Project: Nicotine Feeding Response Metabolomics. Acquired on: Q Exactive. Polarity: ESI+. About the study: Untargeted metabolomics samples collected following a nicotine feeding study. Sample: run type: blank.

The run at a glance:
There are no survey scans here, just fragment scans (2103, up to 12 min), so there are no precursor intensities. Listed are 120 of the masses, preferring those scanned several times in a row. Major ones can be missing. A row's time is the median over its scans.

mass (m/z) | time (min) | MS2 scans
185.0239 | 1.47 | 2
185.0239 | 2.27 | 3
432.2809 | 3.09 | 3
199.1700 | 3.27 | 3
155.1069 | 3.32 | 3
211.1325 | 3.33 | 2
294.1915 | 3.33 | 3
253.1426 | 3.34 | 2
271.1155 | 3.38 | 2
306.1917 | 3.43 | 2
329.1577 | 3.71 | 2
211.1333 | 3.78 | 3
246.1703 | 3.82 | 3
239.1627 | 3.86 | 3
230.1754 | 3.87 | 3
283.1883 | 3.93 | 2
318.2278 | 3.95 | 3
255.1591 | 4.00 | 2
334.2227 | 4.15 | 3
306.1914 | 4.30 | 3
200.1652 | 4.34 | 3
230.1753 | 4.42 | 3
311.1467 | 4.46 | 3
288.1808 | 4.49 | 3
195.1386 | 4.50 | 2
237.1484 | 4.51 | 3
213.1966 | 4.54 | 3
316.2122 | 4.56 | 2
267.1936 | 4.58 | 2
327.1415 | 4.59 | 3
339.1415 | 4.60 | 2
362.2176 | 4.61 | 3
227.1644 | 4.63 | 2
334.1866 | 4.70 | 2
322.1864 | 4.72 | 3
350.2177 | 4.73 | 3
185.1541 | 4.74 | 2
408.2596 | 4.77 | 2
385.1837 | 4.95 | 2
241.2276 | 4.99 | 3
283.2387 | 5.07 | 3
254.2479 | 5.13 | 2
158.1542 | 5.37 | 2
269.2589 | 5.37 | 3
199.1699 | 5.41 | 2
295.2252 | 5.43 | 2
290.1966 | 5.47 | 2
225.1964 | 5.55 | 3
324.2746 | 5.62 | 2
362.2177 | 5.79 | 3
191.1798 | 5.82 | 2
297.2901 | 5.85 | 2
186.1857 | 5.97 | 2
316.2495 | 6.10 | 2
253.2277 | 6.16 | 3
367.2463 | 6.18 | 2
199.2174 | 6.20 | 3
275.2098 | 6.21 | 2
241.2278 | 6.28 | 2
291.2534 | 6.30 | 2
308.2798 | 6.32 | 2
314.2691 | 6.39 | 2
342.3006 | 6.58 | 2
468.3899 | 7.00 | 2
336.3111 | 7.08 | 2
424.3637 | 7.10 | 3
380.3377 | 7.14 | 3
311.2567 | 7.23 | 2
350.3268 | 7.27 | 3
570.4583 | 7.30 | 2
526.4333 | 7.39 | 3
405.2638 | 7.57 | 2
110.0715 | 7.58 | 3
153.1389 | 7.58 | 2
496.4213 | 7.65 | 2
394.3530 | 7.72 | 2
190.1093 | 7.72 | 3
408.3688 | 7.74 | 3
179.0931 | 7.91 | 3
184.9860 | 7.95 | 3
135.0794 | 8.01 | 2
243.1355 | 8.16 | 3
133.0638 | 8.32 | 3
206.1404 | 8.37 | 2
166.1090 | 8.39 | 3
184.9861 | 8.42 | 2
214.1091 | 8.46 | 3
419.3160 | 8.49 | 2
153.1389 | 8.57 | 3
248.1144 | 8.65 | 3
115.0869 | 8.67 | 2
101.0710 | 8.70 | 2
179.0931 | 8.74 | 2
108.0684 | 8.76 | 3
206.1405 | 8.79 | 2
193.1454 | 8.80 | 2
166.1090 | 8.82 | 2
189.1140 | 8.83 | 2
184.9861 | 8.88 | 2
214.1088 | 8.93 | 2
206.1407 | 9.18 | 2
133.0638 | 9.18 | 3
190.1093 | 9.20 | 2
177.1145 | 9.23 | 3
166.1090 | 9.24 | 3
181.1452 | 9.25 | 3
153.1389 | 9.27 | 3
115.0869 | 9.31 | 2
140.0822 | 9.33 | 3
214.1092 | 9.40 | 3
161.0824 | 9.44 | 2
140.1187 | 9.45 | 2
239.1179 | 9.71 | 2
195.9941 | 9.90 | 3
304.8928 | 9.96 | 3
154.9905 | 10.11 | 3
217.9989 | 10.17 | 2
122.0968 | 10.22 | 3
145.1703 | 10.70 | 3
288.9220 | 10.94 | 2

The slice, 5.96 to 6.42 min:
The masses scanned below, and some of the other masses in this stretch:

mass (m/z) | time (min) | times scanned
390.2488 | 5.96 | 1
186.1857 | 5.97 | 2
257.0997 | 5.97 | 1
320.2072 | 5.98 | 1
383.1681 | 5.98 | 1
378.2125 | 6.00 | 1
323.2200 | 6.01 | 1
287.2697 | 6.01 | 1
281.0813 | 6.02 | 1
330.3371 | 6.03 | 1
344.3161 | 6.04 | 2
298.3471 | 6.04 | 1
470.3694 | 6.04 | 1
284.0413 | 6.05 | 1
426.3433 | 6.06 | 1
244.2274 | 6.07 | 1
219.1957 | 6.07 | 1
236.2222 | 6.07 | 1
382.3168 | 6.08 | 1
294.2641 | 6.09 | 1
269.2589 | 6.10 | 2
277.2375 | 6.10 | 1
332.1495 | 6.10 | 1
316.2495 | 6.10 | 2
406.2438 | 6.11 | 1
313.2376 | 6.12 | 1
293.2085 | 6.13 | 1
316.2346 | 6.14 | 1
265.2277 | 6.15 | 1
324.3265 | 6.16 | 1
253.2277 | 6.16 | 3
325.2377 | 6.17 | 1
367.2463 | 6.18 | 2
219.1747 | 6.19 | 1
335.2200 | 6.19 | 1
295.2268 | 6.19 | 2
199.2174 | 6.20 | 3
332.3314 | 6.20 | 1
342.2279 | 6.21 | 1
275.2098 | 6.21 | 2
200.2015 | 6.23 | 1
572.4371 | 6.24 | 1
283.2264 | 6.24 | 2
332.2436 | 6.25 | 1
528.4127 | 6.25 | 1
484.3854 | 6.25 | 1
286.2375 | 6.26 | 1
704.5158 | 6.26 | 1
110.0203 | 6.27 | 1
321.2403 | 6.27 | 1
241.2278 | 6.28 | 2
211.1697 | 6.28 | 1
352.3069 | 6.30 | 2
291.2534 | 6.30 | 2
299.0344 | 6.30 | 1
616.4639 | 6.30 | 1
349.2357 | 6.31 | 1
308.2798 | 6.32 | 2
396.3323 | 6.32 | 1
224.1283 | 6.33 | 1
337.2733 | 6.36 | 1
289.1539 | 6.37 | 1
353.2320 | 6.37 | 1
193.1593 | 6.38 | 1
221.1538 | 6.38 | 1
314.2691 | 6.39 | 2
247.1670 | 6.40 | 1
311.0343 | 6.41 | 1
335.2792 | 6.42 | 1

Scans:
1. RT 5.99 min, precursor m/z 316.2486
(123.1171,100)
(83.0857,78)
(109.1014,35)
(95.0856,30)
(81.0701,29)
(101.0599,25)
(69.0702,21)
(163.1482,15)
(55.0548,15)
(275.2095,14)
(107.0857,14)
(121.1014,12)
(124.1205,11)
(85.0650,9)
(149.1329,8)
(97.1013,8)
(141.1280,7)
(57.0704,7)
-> Ion formula C17H34NO4+; adduct and structure open. Estimated probability 1.00.
Fragment ions:
55.0548 = C4H7+
57.0704 = C4H9+
69.0702 = C5H9+
81.0701 = C6H9+
83.0857 = C6H11+
85.0650 = C5H9O+
95.0856 = C7H11+
97.1013 = C7H13+
101.0599 = C5H9O2+
107.0857 = C8H11+
109.1014 = C8H13+
121.1014 = C9H13+
123.1171 = C9H15+ (C8H19NO4 lost)
141.1280 = C9H17O+ (C8H17NO3 lost)
149.1329 = C11H17+
163.1482 = C12H19+

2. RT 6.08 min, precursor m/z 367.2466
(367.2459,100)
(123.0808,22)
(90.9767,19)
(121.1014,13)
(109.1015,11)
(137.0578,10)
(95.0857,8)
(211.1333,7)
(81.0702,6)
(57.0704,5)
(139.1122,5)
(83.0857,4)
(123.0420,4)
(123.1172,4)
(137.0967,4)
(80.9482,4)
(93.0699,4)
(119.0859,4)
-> Small ions: 139.1122 C9H15O+, 137.0967 C9H13O+, 123.1172 C9H15+, 123.0808 C8H11O+, 121.1014 C9H13+, 119.0859 C9H11+, 109.1015 C8H13+, 95.0857 C7H11+, 93.0699 C7H9+, 83.0857 C6H11+, 81.0702 C6H9+, 57.0704 C4H9+.

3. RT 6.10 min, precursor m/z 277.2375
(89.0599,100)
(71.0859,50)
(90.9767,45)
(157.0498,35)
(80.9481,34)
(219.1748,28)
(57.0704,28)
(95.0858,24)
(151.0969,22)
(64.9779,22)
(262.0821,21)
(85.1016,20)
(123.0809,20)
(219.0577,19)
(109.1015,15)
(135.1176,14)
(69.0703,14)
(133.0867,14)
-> [M+H]+ of C15H32O4; best candidate, uncertain: 2-[2-(2-nonoxyethoxy)ethoxy]ethanol, CCCCCCCCCOCCOCCOCCO. Estimated probability 0.65.
Fragment ions:
57.0704 = C4H9+
69.0703 = C5H9+
71.0859 = C5H11+
85.1016 = C6H13+ (C9H20O4 lost)
95.0858 = C7H11+
109.1015 = C8H13+
123.0809 = C8H11O+
135.1176 = C10H15+
151.0969 = C6H15O4+ (C9H18 lost)
Chance of each structure for C15H32O4 [M+H]+:
2-[2-(2-nonoxyethoxy)ethoxy]ethanol, CCCCCCCCCOCCOCCOCCO (0.65)
other (0.35)

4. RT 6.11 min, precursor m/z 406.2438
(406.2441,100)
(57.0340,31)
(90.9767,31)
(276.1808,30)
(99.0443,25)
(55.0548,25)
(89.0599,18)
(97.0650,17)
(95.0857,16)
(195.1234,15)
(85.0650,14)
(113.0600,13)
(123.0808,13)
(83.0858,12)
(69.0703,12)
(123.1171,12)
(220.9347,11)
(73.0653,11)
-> Small ions: 123.1171 C9H15+, 123.0808 C8H11O+, 113.0600 C6H9O2+, 99.0443 C5H7O2+, 97.0650 C6H9O+, 95.0857 C7H11+, 89.0599 C4H9O2+, 85.0650 C5H9O+, 83.0858 C6H11+, 73.0653 C4H9O+, 69.0703 C5H9+, 57.0340 C3H5O+, 55.0548 C4H7+. Commonly read as 89.0599 (polyethylene glycol unit), though other structures fit.

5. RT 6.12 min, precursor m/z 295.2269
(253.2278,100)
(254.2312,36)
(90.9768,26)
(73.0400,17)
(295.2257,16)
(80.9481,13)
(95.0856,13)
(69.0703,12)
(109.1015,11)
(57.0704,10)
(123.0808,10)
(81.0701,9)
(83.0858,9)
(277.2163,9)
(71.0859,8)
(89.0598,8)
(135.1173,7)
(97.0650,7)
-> Ion formula probably C18H31O3+. Some main peaks are unassigned, so the spectrum may be mixed.

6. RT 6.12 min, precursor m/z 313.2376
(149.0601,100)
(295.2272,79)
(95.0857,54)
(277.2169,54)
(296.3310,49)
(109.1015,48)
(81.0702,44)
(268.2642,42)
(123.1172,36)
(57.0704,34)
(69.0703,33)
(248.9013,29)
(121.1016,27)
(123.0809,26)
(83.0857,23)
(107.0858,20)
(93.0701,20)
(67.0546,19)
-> Likely the lipid FA 18:2;O2 (C18H32O4, [M+H]+). Estimated probability 0.80.
Fragment ions:
57.0704 = C4H9+
67.0546 = C5H7+
69.0703 = C5H9+
81.0702 = C6H9+
83.0857 = C6H11+
93.0701 = C7H9+
95.0857 = C7H11+
107.0858 = C8H11+
109.1015 = C8H13+
121.1016 = C9H13+ (C9H20O4 lost)
123.0809 = C8H11O+ (C10H22O3 lost)
123.1172 = C9H15+ (C9H18O4 lost)
149.0601 = C9H9O2+
277.2169 = C18H29O2+ (2 H2O lost)
295.2272 = C18H31O3+ (H2O lost)

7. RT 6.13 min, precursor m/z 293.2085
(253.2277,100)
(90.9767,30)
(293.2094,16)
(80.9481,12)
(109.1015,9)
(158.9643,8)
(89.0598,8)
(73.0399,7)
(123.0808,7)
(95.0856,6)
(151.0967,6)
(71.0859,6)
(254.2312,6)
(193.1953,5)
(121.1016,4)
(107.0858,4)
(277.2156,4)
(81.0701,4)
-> Small ions: 151.0967 C6H15O4+, 109.1015 C8H13+, 95.0856 C7H11+, 89.0598 C4H9O2+, 73.0399 C2H5N2O+, 71.0859 C5H11+.

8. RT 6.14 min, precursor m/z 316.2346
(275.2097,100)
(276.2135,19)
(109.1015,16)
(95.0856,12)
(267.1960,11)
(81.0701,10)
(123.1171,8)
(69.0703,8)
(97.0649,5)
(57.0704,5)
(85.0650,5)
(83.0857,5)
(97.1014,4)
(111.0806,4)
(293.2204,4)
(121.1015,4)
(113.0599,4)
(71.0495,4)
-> Small ions: 123.1171 C9H15+, 109.1015 C8H13+, 97.0649 C6H9O+, 95.0856 C7H11+, 81.0701 C6H9+, 69.0703 C5H9+, 57.0704 C4H9+.

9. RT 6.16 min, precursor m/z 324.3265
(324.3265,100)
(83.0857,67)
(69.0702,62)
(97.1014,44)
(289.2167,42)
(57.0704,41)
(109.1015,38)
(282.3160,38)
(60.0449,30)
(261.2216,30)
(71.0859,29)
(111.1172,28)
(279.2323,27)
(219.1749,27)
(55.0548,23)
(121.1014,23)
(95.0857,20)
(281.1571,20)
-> Ion formula C21H42NO+; adduct and structure open. Estimated probability 0.93.
Fragment ions:
55.0548 = C4H7+
57.0704 = C4H9+
60.0449 = C2H6NO+
69.0702 = C5H9+
71.0859 = C5H11+
83.0857 = C6H11+
95.0857 = C7H11+
97.1014 = C7H13+
109.1015 = C8H13+
111.1172 = C8H15+
121.1014 = C9H13+
282.3160 = C19H40N+ (C2H2O lost)
324.3265 = C21H42NO+ (precursor)

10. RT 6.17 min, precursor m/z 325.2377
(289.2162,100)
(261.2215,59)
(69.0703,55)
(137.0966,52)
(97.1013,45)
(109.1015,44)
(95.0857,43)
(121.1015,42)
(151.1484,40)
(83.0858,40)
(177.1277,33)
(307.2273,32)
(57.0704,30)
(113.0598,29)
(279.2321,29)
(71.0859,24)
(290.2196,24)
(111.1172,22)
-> Ion formula C19H33O4+; adduct and structure open. Estimated probability 0.98.
Fragment ions:
57.0704 = C4H9+
69.0703 = C5H9+
71.0859 = C5H11+
83.0858 = C6H11+
95.0857 = C7H11+
97.1013 = C7H13+
109.1015 = C8H13+
111.1172 = C8H15+
113.0598 = C6H9O2+
121.1015 = C9H13+
137.0966 = C9H13O+ (C10H20O3 lost)
151.1484 = C11H19+ (C8H14O4 lost)
177.1277 = C12H17O+ (C7H16O3 lost)
261.2215 = C18H29O+ (CH2O2 + H2O lost)
279.2321 = C18H31O2+ (CH2O2 lost)
289.2162 = C19H29O2+ (2 H2O lost)
307.2273 = C19H31O3+ (H2O lost)

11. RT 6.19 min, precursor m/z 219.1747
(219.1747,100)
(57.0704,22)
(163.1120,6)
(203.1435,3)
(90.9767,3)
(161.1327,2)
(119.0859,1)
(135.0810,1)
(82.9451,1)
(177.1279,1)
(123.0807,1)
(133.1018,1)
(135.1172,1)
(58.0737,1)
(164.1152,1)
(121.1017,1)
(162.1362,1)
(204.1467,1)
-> Ion formula C15H23O+; adduct and structure open. Estimated probability 1.00.
Fragment ions:
57.0704 = C4H9+ (C11H14O lost)
119.0859 = C9H11+ (C6H12O lost)
123.0807 = C8H11O+ (C7H12 lost)
135.0810 = C9H11O+ (C6H12 lost)
161.1327 = C12H17+ (C3H6O lost)
163.1120 = C11H15O+ (C4H8 lost)
177.1279 = C12H17O+ (C3H6 lost)
203.1435 = C14H19O+ (CH4 lost)
219.1747 = C15H23O+ (precursor)

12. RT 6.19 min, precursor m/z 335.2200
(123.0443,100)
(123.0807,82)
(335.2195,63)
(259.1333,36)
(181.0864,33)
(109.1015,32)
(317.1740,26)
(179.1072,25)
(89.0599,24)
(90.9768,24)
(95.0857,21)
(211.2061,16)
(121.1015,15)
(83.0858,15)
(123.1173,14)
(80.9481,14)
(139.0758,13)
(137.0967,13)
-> Elutes with scan 6, and together they fit one molecule, C18H32O4, as [M+H]+ there and [M+Na]+ here. Tentatively the lipid FA 18:2;O2 (C18H32O4, [M+Na]+). This ion alone may not settle the call. Estimated probability 0.69.
Fragment ions:
83.0858 = C6H11+
95.0857 = C7H11+
109.1015 = C8H13+
121.1015 = C9H13+
123.0443 = C7H7O2+
123.0807 = C8H11O+
123.1173 = C9H15+
137.0967 = C9H13O+ (C9H19NaO3 lost)
139.0758 = C8H11O2+ (C10H21NaO2 lost)
179.1072 = C11H15O2+
181.0864 = C10H13O3+
211.2061 = C14H27O+ (C4H5NaO3 lost)
335.2195 = C18H32NaO4+ (precursor)

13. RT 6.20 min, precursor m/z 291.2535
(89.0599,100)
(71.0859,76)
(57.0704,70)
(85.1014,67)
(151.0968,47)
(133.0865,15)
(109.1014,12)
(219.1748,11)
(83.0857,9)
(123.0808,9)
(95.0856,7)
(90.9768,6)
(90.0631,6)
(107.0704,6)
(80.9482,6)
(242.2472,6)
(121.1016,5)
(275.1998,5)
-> Tentatively 2-[2-(2-decoxyethoxy)ethoxy]ethanol, CCCCCCCCCCOCCOCCOCCO or a related isomer (C16H34O4, [M+H]+). Estimated probability 0.52. Class: Organooxygen compounds.
Fragment ions:
57.0704 = C4H9+
71.0859 = C5H11+
83.0857 = C6H11+
85.1014 = C6H13+
95.0856 = C7H11+
107.0704 = C4H11O3+ (C12H24O lost)
109.1014 = C8H13+
121.1016 = C9H13+
123.0808 = C8H11O+
151.0968 = C6H15O4+ (C10H20 lost)

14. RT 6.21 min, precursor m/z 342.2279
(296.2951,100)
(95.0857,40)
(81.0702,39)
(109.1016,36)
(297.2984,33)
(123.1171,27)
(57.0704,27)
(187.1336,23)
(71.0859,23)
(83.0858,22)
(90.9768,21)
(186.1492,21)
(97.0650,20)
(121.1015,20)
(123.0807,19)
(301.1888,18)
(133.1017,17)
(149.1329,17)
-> Ion formula probably C18H32NO5+. Estimated probability 0.78.
Fragment ions:
57.0704 = C4H9+
71.0859 = C5H11+
81.0702 = C6H9+
83.0858 = C6H11+
95.0857 = C7H11+
97.0650 = C6H9O+
109.1016 = C8H13+
121.1015 = C9H13+
123.0807 = C8H11O+
123.1171 = C9H15+
133.1017 = C10H13+
149.1329 = C11H17+ (C7H15NO5 lost)
186.1492 = C10H20NO2+ (C8H12O3 lost)
187.1336 = C10H19O3+ (C8H13NO2 lost)

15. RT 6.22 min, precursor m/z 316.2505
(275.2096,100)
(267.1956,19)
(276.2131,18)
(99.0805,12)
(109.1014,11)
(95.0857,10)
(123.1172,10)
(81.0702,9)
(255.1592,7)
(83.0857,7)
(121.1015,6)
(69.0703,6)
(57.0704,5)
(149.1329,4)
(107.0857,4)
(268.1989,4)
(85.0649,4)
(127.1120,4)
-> Ion formula probably C17H34NO4+. Estimated probability 0.61.
Fragment ions:
57.0704 = C4H9+
69.0703 = C5H9+
81.0702 = C6H9+
83.0857 = C6H11+
85.0649 = C5H9O+
95.0857 = C7H11+
99.0805 = C6H11O+
107.0857 = C8H11+
109.1014 = C8H13+
121.1015 = C9H13+
123.1172 = C9H15+ (C8H19NO4 lost)
149.1329 = C11H17+
267.1956 = C16H27O3+

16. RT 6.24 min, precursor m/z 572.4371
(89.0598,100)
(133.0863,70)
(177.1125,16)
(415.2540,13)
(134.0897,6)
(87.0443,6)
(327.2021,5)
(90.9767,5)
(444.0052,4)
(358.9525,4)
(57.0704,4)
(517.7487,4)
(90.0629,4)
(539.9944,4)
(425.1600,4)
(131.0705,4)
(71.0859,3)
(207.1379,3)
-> Likely formula C28H58O10 ([M+NH4]+, ion C28H62NO10+). Estimated probability 0.96. Class: Organooxygen compounds.
Fragment ions:
87.0443 = C4H7O2+
89.0598 = C4H9O2+
133.0863 = C6H13O3+
177.1125 = C8H17O4+
327.2021 = C14H31O8+
415.2540 = C18H39O10+ (C10H23N lost)
Chance of each structure for C28H58O10 [M+NH4]+:
CCCCCCCCCCOCCOCCOCCOCCOCCOCCOCCOCCOCCO (0.13)
CCCCCCC(CCC)OCCOCCOCCOCCOCCOCCOCCOCCOCCO (0.05)
CCCCCCCCC(C)OCCOCCOCCOCCOCCOCCOCCOCCOCCO (in silico) (0.04)
other (0.78)

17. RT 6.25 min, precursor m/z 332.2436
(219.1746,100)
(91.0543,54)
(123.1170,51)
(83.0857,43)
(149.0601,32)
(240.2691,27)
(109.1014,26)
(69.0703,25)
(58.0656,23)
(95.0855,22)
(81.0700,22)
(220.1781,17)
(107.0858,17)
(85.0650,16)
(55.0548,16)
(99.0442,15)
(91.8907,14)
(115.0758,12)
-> Ion formula probably C17H34NO5+. Estimated probability 0.82.
Fragment ions:
55.0548 = C4H7+
69.0703 = C5H9+
81.0700 = C6H9+
83.0857 = C6H11+
85.0650 = C5H9O+
91.0543 = C7H7+
95.0855 = C7H11+
99.0442 = C5H7O2+
107.0858 = C8H11+
109.1014 = C8H13+
115.0758 = C6H11O2+
123.1170 = C9H15+
149.0601 = C9H9O2+
219.1746 = C15H23O+

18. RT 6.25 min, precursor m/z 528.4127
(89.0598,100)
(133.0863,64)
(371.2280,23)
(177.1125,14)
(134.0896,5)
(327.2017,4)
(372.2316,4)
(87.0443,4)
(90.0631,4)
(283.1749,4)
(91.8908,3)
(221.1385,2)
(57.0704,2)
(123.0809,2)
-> Likely formula C26H54O9 ([M+NH4]+, ion C26H58NO9+). Estimated probability 0.98.
Fragment ions:
89.0598 = C4H9O2+
133.0863 = C6H13O3+
177.1125 = C8H17O4+
327.2017 = C14H31O8+
371.2280 = C16H35O9+ (C10H23N lost)
Chance of each structure for C26H54O9 [M+NH4]+:
CCCCCCCCCCOCCOCCOCCOCCOCCOCCOCCOCCO (0.12)
CCCCCCC(CCC)OCCOCCOCCOCCOCCOCCOCCOCCO (0.07)
CCCCCCCCC(C)OCCOCCOCCOCCOCCOCCOCCOCCO (in silico) (0.04)
other (0.77)

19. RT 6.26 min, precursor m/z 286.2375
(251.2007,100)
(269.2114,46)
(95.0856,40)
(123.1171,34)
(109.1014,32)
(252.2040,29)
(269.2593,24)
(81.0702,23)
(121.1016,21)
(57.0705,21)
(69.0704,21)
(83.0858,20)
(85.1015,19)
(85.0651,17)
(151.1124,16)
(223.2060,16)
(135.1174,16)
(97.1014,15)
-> Likely formula C16H28O3 ([M+NH4]+, ion C16H32NO3+). Estimated probability 0.93.
Fragment ions:
57.0705 = C4H9+
69.0704 = C5H9+
81.0702 = C6H9+
83.0858 = C6H11+
85.0651 = C5H9O+
85.1015 = C6H13+
95.0856 = C7H11+ (C9H21NO3 lost)
97.1014 = C7H13+ (C9H19NO3 lost)
109.1014 = C8H13+ (C8H19NO3 lost)
121.1016 = C9H13+
123.1171 = C9H15+ (C7H17NO3 lost)
135.1174 = C10H15+
151.1124 = C10H15O+
223.2060 = C15H27O+ (CH5NO2 lost)
251.2007 = C16H27O2+ (H2O + NH3 lost)
269.2114 = C16H29O3+ (NH3 lost)

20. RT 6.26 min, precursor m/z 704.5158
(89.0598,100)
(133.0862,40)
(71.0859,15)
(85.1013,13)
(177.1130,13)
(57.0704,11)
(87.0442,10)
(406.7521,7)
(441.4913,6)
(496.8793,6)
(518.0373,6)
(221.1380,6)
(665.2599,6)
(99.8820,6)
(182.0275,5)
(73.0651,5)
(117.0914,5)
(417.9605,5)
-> Tentatively CCCCCCCCCCOCCOCCOCCOCCOCCOCCOCCOCCOCCOCCOCCOCCO or a related isomer (C34H70O13, [M+NH4]+). Estimated probability 0.55.
Fragment ions:
57.0704 = C4H9+
71.0859 = C5H11+
73.0651 = C4H9O+
85.1013 = C6H13+
87.0442 = C4H7O2+
89.0598 = C4H9O2+
117.0914 = C6H13O2+
133.0862 = C6H13O3+
177.1130 = C8H17O4+
221.1380 = C10H21O5+

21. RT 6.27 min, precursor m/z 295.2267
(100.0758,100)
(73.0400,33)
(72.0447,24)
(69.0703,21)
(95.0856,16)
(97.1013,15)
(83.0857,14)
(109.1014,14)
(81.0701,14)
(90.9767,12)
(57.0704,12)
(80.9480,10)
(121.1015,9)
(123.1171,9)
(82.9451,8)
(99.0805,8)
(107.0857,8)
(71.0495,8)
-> Ion formula probably C18H31O3+. Some main peaks are unassigned, so the spectrum may be mixed.

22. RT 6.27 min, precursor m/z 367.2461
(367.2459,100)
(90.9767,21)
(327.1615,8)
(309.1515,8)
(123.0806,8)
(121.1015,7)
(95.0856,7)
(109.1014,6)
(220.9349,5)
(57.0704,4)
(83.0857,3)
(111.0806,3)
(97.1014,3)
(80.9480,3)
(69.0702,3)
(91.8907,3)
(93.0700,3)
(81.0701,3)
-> Small ions: 123.0806 C8H11O+, 121.1015 C9H13+, 111.0806 C7H11O+, 109.1014 C8H13+, 97.1014 C7H13+, 95.0856 C7H11+, 93.0700 C7H9+, 83.0857 C6H11+, 81.0701 C6H9+, 69.0702 C5H9+, 57.0704 C4H9+.

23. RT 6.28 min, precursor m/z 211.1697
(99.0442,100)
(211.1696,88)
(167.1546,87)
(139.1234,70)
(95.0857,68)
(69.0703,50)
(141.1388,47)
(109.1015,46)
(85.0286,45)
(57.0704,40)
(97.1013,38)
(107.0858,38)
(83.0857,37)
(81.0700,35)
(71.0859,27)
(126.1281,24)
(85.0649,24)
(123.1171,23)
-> Ion formula C13H23O2+; adduct and structure open. Estimated probability 0.94.
Fragment ions:
57.0704 = C4H9+ (C9H14O2 lost)
69.0703 = C5H9+ (C8H14O2 lost)
71.0859 = C5H11+ (C8H12O2 lost)
81.0700 = C6H9+ (C7H14O2 lost)
83.0857 = C6H11+ (C7H12O2 lost)
85.0286 = C4H5O2+ (C9H18 lost)
85.0649 = C5H9O+ (C8H14O lost)
95.0857 = C7H11+ (C6H12O2 lost)
97.1013 = C7H13+ (C6H10O2 lost)
99.0442 = C5H7O2+ (C8H16 lost)
107.0858 = C8H11+ (C5H12O2 lost)
109.1015 = C8H13+ (C5H10O2 lost)
123.1171 = C9H15+ (C4H8O2 lost)
211.1696 = C13H23O2+ (precursor)

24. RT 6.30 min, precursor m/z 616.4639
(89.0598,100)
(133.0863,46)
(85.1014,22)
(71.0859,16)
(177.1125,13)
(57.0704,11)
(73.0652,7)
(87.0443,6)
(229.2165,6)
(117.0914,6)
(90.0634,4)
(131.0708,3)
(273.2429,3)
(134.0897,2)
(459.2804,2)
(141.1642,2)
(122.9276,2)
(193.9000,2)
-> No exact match. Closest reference: Polidocanol, CCCCCCCCCCCCOCCOCCOCCOCCOCCOCCOCCOCCOCCO ([M+NH4]+ 600.4681), shifted by +15.9949 (+O). So [M+NH4]+ of C30H62O11. Reads as an extra oxygen (hydroxylated or oxidized form). The scaffold is a hypothesis.
Fragment ions:
57.0704 = C4H9+
71.0859 = C5H11+
73.0652 = C4H9O+
85.1014 = C6H13+
87.0443 = C4H7O2+
89.0598 = C4H9O2+
117.0914 = C6H13O2+
131.0708 = C6H11O3+
133.0863 = C6H13O3+
177.1125 = C8H17O4+
229.2165 = C14H29O2+
273.2429 = C16H33O3+

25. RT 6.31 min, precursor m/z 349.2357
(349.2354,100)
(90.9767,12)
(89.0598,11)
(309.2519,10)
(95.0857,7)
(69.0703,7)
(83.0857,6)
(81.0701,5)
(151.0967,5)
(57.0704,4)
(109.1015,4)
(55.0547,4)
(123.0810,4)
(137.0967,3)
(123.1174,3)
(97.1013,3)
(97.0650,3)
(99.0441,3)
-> Small ions: 151.0967 C6H15O4+, 137.0967 C9H13O+, 123.1174 C9H15+, 123.0810 C8H11O+, 109.1015 C8H13+, 99.0441 C5H7O2+, 97.1013 C7H13+, 97.0650 C6H9O+, 95.0857 C7H11+, 89.0598 C4H9O2+, 83.0857 C6H11+, 81.0701 C6H9+, 69.0703 C5H9+, 57.0704 C4H9+, 55.0547 C4H7+. Commonly read as 89.0598 (polyethylene glycol unit), though other structures fit.

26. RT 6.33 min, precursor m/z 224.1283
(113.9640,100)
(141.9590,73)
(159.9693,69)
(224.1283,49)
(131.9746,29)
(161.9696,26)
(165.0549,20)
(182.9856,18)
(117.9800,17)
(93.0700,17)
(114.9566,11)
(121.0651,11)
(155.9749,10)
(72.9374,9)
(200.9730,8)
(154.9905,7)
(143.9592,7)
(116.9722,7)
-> Ion formula C12H18NO3+; adduct and structure open. A better scan would help confirm this. Some main peaks are unassigned, so the spectrum may be mixed.

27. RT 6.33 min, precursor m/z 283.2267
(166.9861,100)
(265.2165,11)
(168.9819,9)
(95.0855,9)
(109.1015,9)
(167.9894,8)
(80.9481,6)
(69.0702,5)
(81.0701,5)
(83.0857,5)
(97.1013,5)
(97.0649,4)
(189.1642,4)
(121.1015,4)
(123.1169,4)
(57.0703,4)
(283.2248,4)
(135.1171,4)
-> Ion formula probably C17H31O3+. Some main peaks are unassigned, so the spectrum may be mixed.

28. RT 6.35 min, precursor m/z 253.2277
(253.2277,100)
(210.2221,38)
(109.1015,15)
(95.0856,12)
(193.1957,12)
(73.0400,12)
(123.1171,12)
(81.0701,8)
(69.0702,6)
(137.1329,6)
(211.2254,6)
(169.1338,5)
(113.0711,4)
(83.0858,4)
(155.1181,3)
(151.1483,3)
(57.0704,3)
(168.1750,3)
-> Ion formula probably C15H29N2O+. This spectrum alone may not be enough to confirm it. Estimated probability 0.75.
Fragment ions:
57.0704 = C4H9+ (C11H20N2O lost)
69.0702 = C5H9+ (C10H20N2O lost)
73.0400 = C2H5N2O+ (C13H24 lost)
81.0701 = C6H9+ (C9H20N2O lost)
83.0858 = C6H11+ (C9H18N2O lost)
95.0856 = C7H11+ (C8H18N2O lost)
109.1015 = C8H13+ (C7H16N2O lost)
113.0711 = C5H9N2O+ (C10H20 lost)
123.1171 = C9H15+ (C6H14N2O lost)
137.1329 = C10H17+ (C5H12N2O lost)
151.1483 = C11H19+ (C4H10N2O lost)
155.1181 = C8H15N2O+ (C7H14 lost)
168.1750 = C11H22N+ (C4H7NO lost)
169.1338 = C9H17N2O+ (C6H12 lost)
193.1957 = C14H25+ (CH4N2O lost)
210.2221 = C14H28N+ (HNCO lost)
253.2277 = C15H29N2O+ (precursor)

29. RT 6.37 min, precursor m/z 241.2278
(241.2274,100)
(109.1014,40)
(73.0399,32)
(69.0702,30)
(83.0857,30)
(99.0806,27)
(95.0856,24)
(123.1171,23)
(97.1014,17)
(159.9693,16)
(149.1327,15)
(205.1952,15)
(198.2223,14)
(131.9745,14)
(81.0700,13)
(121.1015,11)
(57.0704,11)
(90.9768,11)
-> Ion formula probably C14H29N2O+. Estimated probability 0.76.
Fragment ions:
57.0704 = C4H9+ (C10H20N2O lost)
69.0702 = C5H9+ (C9H20N2O lost)
73.0399 = C2H5N2O+ (C12H24 lost)
81.0700 = C6H9+ (C8H20N2O lost)
83.0857 = C6H11+ (C8H18N2O lost)
95.0856 = C7H11+ (C7H18N2O lost)
97.1014 = C7H13+ (C7H16N2O lost)
99.0806 = C6H11O+ (C8H18N2 lost)
109.1014 = C8H13+ (C6H16N2O lost)
121.1015 = C9H13+
123.1171 = C9H15+ (C5H14N2O lost)
149.1327 = C11H17+
198.2223 = C13H28N+ (HNCO lost)
241.2274 = C14H29N2O+ (precursor)

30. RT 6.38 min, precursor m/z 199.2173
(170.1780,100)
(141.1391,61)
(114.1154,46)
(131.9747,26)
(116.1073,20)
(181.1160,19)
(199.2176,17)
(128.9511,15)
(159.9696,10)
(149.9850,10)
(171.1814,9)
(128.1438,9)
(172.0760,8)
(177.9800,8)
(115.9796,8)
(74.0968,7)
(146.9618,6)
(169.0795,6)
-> Ranked ion formulas (unconfirmed): C12H27N2+ 0.27. Small ions: 141.1391 C8H17N2+, 128.1438 C8H18N+, 74.0968 C4H12N+.

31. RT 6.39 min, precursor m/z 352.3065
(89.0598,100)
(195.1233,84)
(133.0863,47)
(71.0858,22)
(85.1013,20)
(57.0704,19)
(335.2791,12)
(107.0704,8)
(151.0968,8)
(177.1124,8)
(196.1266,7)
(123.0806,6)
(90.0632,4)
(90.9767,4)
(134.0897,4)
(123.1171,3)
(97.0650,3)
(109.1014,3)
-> Tentatively 2-[2-[2-(2-decoxyethoxy)ethoxy]ethoxy]ethanol, CCCCCCCCCCOCCOCCOCCOCCO or a related isomer (C18H38O5, [M+NH4]+). Estimated probability 0.60.
Fragment ions:
57.0704 = C4H9+
71.0858 = C5H11+
85.1013 = C6H13+
107.0704 = C4H11O3+
123.0806 = C8H11O+
151.0968 = C6H15O4+
195.1233 = C8H19O5+ (C10H23N lost)
335.2791 = C18H39O5+ (NH3 lost)

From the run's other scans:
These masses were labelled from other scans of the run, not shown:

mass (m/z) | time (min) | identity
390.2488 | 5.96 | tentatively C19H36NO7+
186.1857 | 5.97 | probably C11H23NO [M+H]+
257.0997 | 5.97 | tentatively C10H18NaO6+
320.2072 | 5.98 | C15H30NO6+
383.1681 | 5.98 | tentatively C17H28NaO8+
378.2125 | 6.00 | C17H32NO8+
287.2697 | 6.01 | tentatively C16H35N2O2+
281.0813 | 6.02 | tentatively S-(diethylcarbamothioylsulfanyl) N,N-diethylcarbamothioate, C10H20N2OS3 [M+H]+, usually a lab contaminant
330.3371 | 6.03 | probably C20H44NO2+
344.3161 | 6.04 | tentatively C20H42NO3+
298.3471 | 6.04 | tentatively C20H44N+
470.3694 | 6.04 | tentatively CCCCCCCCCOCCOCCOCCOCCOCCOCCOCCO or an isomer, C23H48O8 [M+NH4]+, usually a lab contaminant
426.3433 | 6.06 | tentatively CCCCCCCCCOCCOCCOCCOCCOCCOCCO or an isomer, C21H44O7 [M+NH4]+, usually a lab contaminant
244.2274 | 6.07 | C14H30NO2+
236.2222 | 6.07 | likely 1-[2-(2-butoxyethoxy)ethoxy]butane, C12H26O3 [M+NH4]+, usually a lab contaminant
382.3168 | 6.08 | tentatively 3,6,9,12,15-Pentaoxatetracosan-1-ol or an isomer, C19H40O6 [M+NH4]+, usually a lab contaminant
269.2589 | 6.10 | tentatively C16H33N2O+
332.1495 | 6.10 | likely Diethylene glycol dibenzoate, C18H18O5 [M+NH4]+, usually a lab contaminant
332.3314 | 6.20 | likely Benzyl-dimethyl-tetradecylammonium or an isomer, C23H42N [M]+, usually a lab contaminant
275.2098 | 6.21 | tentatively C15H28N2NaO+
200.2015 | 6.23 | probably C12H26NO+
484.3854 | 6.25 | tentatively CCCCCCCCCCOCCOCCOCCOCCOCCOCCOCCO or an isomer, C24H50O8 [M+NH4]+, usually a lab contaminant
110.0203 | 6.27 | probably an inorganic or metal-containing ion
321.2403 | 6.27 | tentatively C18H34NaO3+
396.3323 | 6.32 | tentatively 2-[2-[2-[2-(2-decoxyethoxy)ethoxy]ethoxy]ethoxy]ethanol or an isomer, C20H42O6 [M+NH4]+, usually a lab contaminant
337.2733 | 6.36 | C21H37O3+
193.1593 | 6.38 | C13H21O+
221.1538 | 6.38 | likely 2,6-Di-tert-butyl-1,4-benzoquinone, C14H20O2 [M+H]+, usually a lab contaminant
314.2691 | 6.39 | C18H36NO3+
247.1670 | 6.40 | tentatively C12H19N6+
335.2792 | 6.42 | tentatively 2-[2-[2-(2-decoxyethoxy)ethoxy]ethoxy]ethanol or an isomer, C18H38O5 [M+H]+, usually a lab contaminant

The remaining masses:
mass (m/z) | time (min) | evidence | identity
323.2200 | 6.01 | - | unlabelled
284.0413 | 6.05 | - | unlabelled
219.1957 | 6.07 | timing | probably [M+H]+ of the molecule that gives 236.2222 (likely 1-[2-(2-butoxyethoxy)ethoxy]butane), usually a lab contaminant
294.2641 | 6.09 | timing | probably [M+NH4]+ of the molecule that gives 277.2375 (tentatively 2-[2-(2-nonoxyethoxy)ethoxy]ethanol), usually a lab contaminant
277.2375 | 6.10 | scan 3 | tentatively 2-[2-(2-nonoxyethoxy)ethoxy]ethanol, C15H32O4 [M+H]+, usually a lab contaminant
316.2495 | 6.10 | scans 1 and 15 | C17H34NO4+
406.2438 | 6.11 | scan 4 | unlabelled
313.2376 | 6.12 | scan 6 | likely FA 18:2;O2, C18H32O4 [M+H]+
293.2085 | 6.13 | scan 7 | unlabelled
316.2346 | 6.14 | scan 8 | unlabelled
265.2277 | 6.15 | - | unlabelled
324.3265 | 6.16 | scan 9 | C21H42NO+
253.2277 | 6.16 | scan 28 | tentatively C15H29N2O+
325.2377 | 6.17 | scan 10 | C19H33O4+
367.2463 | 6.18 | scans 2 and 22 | unlabelled
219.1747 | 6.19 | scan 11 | C15H23O+
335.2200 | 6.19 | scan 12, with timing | probably [M+Na]+ of the molecule that gives 313.2376 (likely FA 18:2;O2)
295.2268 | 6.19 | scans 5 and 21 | tentatively C18H31O3+ (the spectrum may be mixed)
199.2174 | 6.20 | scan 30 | unlabelled
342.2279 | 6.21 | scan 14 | tentatively C18H32NO5+
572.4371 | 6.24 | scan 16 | probably C28H58O10 [M+NH4]+, in a PEG-type series, so probably a contaminant
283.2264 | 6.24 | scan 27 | tentatively C17H31O3+ (the spectrum may be mixed)
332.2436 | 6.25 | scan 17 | tentatively C17H34NO5+
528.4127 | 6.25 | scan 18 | probably C26H54O9 [M+NH4]+, in a PEG-type series, so probably a contaminant
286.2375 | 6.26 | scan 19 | probably C16H28O3 [M+NH4]+
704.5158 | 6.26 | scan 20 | tentatively CCCCCCCCCCOCCOCCOCCOCCOCCOCCOCCOCCOCCOCCOCCOCCO or an isomer, C34H70O13 [M+NH4]+, usually a lab contaminant
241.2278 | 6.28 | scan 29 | tentatively C14H29N2O+
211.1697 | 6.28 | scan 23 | C13H23O2+
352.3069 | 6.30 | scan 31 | tentatively 2-[2-[2-(2-decoxyethoxy)ethoxy]ethoxy]ethanol or an isomer, C18H38O5 [M+NH4]+, usually a lab contaminant
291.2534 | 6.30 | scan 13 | tentatively 2-[2-(2-decoxyethoxy)ethoxy]ethanol or an isomer, C16H34O4 [M+H]+, usually a lab contaminant
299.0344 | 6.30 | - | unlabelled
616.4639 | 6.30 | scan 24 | probably C30H62O11 [M+NH4]+, in a PEG-type series, so probably a contaminant
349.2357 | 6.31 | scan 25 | unlabelled
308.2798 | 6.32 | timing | probably [M+NH4]+ of the molecule that gives 291.2534 (tentatively 2-[2-(2-decoxyethoxy)ethoxy]ethanol or an isomer), usually a lab contaminant
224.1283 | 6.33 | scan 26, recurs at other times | probably C12H18NO3+ (the spectrum may be mixed) (perhaps background, or a peak's tail)
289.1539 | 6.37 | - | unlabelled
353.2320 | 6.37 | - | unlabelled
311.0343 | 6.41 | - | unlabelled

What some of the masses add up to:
- At 6.07 min, 2 masses probably come from one molecule, likely 1-[2-(2-butoxyethoxy)ethoxy]butane (C12H26O3), usually a lab contaminant: 236.2222 [M+NH4]+ and 219.1957 [M+H]+.
- At 6.10 min, 2 masses probably come from one molecule, tentatively 2-[2-(2-nonoxyethoxy)ethoxy]ethanol (C15H32O4), usually a lab contaminant: 277.2375 [M+H]+ and 294.2641 [M+NH4]+.
- At 6.12 min, 2 masses probably come from one molecule, likely FA 18:2;O2 (C18H32O4): 313.2376 [M+H]+ and 335.2200 [M+Na]+.
- At 6.30 min, 2 masses probably come from one molecule, tentatively 2-[2-(2-decoxyethoxy)ethoxy]ethanol or an isomer (C16H34O4), usually a lab contaminant: 291.2534 [M+H]+ and 308.2798 [M+NH4]+.